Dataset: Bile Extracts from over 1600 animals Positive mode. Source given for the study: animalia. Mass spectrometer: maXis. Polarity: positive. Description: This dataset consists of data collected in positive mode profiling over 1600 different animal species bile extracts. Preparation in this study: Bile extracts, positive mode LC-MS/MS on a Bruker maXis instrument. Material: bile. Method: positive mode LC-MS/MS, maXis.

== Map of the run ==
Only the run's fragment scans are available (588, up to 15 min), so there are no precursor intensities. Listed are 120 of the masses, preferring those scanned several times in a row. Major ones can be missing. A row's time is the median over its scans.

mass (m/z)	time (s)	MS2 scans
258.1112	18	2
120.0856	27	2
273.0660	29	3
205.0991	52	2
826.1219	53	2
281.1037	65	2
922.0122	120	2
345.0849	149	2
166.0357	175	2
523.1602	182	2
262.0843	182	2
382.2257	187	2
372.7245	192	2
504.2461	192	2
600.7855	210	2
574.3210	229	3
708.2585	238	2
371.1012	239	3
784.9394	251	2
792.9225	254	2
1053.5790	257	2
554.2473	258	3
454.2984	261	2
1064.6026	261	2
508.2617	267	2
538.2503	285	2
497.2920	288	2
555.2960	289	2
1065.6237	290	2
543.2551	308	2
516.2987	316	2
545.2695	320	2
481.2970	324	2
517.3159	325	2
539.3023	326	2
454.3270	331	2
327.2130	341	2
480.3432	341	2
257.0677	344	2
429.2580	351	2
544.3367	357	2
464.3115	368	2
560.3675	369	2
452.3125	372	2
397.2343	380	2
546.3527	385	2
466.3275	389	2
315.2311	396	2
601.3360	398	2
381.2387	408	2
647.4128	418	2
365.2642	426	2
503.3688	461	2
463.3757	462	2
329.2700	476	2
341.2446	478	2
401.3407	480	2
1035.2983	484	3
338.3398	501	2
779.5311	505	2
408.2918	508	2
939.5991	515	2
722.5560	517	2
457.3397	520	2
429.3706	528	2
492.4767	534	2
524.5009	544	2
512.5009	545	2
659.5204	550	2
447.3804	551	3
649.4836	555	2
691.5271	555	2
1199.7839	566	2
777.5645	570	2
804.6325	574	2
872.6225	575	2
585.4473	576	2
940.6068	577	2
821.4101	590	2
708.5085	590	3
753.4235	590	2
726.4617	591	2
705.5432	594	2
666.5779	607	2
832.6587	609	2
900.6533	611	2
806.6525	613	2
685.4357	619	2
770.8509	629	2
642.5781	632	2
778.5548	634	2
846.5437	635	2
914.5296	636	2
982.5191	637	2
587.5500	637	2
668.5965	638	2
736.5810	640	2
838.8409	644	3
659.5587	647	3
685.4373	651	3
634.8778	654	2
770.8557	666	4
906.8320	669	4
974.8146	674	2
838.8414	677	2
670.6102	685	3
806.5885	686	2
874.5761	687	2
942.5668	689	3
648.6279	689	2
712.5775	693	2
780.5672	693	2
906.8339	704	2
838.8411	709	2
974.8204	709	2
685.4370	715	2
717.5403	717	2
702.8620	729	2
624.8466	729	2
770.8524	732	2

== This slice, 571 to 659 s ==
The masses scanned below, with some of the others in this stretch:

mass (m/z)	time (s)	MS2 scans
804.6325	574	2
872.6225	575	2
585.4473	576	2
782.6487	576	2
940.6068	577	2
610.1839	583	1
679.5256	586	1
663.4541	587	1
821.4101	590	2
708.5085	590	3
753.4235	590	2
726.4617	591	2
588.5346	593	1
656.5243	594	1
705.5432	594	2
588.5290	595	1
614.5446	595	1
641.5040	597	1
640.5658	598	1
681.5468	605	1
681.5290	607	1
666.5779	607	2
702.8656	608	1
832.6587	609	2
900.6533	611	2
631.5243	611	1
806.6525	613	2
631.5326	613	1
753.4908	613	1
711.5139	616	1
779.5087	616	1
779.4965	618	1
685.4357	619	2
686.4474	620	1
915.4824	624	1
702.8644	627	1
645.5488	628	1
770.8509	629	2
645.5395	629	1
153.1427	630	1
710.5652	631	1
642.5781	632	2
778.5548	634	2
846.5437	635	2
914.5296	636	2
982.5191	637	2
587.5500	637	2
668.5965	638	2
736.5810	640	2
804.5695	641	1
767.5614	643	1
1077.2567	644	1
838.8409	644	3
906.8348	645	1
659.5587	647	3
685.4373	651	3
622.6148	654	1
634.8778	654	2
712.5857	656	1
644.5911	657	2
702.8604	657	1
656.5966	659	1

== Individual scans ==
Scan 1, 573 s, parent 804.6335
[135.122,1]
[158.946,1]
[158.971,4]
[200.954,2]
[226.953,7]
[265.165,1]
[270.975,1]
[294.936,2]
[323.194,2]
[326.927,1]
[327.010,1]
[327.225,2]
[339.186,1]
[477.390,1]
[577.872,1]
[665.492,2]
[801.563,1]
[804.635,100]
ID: Best ion formula, uncertain: C46H87NNaO8+. This ion alone may not settle the call.

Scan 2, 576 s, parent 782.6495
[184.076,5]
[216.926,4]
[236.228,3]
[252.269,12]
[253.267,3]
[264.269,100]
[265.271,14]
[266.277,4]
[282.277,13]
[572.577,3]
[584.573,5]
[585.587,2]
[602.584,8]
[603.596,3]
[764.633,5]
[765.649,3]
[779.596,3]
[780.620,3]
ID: The fragments point to hexosylceramide: HexCer 18:1;O2/22:1, C46H87NO8, [M+H]+. Double-bond positions are not determined.
Peak assignments:
m/z 764.633 C46H86NO7+ (loss of H2O)
m/z 602.584 C40H76NO2+ (loss of C6H12O6)
m/z 584.573 C40H74NO+ (loss of C6H14O7)
m/z 282.277 C18H36NO+
m/z 264.269 C18H34N+
m/z 252.269 C17H34N+

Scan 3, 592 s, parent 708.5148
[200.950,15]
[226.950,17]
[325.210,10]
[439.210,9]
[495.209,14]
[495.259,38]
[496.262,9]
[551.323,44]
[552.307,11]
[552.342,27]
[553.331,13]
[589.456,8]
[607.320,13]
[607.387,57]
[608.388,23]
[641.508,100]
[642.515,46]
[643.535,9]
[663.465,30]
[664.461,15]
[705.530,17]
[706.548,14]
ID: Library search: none. Ranked ion formulas (unconfirmed): C37H75NO9P+ 0.20.

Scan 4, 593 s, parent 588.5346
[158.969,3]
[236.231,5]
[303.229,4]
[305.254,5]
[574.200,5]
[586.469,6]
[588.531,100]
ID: The ion is C36H71NNaO3+. This ion alone may not settle the call.

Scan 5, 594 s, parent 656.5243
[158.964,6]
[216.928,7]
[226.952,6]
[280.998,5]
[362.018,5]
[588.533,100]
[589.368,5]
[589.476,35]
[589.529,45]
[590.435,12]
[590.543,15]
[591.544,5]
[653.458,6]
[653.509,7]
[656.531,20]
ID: Reads as inorganic or metal-containing ion. Confidence 0.80.

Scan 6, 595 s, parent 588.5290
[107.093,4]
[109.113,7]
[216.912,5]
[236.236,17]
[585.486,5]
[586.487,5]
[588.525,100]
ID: The ion is C36H71NNaO3+. This ion alone may not settle the call.

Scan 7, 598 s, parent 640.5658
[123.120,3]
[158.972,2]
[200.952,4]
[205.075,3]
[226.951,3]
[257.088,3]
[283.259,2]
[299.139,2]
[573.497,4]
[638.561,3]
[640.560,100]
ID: Best ion formula, uncertain: C40H75NNaO3+. This ion alone may not settle the call.

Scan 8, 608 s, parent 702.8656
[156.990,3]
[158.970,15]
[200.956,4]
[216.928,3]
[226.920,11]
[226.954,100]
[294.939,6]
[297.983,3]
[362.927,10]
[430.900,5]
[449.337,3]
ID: Reads as salt cluster ion. Confidence 0.64.

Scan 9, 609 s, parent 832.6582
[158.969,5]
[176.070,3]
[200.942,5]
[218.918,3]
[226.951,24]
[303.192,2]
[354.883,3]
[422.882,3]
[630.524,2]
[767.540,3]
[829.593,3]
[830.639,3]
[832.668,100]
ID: The ion is C48H91NNaO8+. This ion alone may not settle the call.

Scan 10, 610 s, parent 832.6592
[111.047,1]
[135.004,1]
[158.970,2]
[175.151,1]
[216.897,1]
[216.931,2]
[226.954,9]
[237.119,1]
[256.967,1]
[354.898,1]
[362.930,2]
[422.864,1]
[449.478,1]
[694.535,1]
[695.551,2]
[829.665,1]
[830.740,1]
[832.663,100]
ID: The ion is C48H91NNaO8+. This ion alone may not settle the call.

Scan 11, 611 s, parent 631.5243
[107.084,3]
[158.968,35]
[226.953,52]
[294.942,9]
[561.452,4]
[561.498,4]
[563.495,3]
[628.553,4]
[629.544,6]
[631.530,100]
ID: Reads as inorganic or metal-containing ion. Confidence 0.80.

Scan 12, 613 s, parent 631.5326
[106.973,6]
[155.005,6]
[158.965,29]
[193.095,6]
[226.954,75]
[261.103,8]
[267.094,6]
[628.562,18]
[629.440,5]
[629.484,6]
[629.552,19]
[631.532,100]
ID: Reads as inorganic or metal-containing ion. Confidence 0.80.

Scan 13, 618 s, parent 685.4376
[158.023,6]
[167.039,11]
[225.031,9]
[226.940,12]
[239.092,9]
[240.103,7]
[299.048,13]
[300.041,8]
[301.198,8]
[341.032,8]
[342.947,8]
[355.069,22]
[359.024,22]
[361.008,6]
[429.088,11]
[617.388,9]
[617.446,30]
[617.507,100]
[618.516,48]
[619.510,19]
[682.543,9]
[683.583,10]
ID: Reads as siloxane background ion. A better scan would help confirm this. Confidence 0.93.

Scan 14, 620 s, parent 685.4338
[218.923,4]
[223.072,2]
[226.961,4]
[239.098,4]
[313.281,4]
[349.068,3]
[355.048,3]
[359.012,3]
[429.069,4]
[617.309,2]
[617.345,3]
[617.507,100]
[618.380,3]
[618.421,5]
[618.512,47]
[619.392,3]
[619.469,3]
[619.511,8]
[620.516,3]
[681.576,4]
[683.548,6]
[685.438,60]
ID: Reads as siloxane background ion. A better scan would help confirm this. Confidence 0.93.

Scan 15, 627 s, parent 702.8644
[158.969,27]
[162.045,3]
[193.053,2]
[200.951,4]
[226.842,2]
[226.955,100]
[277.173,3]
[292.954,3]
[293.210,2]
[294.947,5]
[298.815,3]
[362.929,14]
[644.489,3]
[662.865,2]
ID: Reads as salt cluster ion. A better scan would help confirm this. Confidence 0.70.

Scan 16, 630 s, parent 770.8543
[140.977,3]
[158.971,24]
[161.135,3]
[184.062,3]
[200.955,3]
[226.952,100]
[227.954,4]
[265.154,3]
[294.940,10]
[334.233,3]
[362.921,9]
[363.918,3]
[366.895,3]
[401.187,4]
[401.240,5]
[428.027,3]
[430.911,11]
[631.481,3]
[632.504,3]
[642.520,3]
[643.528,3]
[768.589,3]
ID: Reads as salt cluster ion. A better scan would help confirm this. Confidence 0.88.

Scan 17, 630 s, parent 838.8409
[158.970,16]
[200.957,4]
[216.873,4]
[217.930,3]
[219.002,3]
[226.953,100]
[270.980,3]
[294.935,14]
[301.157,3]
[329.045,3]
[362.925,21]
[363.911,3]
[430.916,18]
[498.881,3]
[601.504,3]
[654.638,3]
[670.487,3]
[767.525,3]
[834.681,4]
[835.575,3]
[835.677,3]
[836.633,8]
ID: Reads as salt cluster ion. Confidence 0.89.

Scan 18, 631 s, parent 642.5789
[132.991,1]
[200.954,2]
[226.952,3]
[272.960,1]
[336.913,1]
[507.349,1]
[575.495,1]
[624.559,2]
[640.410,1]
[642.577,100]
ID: Best ion formula, uncertain: C42H76NO3+. A better scan would help confirm this.

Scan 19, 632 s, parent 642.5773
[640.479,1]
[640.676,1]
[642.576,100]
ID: Best ion formula, uncertain: C42H76NO3+. A better scan would help confirm this.

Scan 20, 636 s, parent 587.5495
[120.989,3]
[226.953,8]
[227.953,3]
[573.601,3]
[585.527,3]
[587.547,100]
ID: Reads as inorganic or metal-containing ion. A better scan would help confirm this. Confidence 0.78.

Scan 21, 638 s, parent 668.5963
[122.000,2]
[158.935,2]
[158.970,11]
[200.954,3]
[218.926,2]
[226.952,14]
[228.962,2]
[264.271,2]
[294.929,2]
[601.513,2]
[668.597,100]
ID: Reads as inorganic or metal-containing ion. Confidence 0.80.

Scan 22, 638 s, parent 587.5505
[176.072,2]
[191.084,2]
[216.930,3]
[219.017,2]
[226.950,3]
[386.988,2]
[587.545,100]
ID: Reads as inorganic or metal-containing ion. A better scan would help confirm this. Confidence 0.78.

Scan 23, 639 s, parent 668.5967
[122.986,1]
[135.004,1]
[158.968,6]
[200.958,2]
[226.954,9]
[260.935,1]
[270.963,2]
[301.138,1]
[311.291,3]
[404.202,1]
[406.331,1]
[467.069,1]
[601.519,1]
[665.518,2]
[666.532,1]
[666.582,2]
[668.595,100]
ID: Best ion formula, uncertain: C42H79NNaO3+. This ion alone may not settle the call.

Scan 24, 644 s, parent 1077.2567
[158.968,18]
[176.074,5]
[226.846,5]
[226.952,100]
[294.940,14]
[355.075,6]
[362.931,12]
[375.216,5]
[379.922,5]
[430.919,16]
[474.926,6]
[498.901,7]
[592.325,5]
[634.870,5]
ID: Reads as siloxane background ion. A better scan would help confirm this. Confidence 0.93.

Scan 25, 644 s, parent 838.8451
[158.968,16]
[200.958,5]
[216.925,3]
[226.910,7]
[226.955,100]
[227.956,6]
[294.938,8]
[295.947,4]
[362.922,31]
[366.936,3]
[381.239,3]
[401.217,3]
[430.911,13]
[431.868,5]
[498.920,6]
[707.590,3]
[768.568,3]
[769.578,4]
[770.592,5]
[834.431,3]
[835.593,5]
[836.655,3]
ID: Reads as salt cluster ion (C12H8O20F6Na11+). Confidence 0.89.

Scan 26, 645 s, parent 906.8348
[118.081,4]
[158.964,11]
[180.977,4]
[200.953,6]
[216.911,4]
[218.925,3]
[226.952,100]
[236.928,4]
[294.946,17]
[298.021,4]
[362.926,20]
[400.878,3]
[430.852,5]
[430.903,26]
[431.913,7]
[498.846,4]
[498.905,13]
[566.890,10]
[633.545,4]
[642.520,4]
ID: Reads as salt cluster ion (C13H13O26Na14+). A better scan would help confirm this. Confidence 0.83.

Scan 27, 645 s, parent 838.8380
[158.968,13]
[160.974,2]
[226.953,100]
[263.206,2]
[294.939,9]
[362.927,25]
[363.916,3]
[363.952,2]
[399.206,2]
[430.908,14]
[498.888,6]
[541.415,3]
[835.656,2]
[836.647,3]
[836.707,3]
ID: Reads as salt cluster ion. Confidence 0.89.

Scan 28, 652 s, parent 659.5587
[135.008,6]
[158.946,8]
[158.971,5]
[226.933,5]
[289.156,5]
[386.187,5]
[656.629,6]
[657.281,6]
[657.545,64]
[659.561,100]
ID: Best ion formula, uncertain: C42H75O5+.

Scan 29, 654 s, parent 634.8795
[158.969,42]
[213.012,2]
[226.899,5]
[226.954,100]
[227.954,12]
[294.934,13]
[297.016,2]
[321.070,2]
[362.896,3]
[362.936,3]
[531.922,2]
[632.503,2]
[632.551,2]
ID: Reads as salt cluster ion. Confidence 0.80.

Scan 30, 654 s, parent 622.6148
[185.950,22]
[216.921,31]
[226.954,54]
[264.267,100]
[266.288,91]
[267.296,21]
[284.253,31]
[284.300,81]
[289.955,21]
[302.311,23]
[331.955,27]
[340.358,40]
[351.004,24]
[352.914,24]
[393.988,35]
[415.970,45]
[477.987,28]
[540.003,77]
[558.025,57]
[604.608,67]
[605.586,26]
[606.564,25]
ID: Probably Cer 40:1;O2, C40H79NO3, as [M+H]+.

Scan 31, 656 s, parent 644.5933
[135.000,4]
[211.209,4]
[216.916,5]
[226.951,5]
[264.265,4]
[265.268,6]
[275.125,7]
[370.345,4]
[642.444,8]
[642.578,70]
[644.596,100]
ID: Best ion formula, uncertain: C40H79NNaO3+. This ion alone may not settle the call.

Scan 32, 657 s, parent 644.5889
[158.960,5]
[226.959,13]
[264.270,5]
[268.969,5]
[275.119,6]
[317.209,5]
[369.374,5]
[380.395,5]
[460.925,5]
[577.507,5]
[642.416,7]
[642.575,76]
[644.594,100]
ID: Best ion formula, uncertain: C40H79NNaO3+. This ion alone may not settle the call.

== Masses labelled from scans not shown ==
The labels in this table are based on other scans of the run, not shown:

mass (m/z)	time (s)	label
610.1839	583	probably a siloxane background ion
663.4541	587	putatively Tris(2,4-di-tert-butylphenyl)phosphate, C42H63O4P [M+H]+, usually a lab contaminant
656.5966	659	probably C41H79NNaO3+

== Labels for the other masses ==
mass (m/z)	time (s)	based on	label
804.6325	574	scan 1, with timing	probably [M+Na]+ of the molecule that gives 782.6487 (HexCer 18:1;O2/22:1)
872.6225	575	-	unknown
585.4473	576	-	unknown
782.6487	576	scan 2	HexCer 18:1;O2/22:1, C46H87NO8 [M+H]+
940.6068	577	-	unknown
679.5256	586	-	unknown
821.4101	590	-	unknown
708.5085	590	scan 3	unknown
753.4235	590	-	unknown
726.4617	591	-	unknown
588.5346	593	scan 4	probably C36H71NNaO3+
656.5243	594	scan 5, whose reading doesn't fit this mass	unknown
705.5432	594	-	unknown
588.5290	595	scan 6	probably C36H71NNaO3+
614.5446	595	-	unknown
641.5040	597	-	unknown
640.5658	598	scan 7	tentatively C40H75NNaO3+
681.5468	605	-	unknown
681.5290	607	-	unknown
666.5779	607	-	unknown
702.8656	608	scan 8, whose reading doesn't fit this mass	unknown
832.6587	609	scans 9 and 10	probably C48H91NNaO8+
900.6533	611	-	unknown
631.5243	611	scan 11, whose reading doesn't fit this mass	unknown
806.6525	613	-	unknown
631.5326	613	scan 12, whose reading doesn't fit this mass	unknown
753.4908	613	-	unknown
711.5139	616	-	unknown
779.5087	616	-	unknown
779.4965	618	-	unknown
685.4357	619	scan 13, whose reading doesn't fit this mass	unknown
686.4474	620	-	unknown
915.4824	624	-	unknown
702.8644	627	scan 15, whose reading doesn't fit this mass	unknown
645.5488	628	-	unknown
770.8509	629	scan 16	probably a salt cluster ion
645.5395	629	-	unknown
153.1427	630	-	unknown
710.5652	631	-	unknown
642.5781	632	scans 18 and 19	tentatively C42H76NO3+
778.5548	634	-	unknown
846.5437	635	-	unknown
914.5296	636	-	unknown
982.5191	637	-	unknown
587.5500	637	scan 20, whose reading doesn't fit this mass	unknown
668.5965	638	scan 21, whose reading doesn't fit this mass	unknown
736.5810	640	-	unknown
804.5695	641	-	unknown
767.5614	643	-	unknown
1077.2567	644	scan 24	probably a siloxane background ion
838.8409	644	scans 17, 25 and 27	probably a salt cluster ion
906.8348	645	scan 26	probably a salt cluster ion
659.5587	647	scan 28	tentatively C42H75O5+
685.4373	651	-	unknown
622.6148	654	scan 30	likely Cer 40:1;O2, C40H79NO3 [M+H]+
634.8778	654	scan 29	probably a salt cluster ion
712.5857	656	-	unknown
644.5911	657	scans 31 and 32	tentatively C40H79NNaO3+
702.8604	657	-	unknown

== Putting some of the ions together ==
- At 576 s, 2 masses probably come from one molecule, HexCer 18:1;O2/22:1 (C46H87NO8): 782.6487 [M+H]+ and 804.6325 [M+Na]+.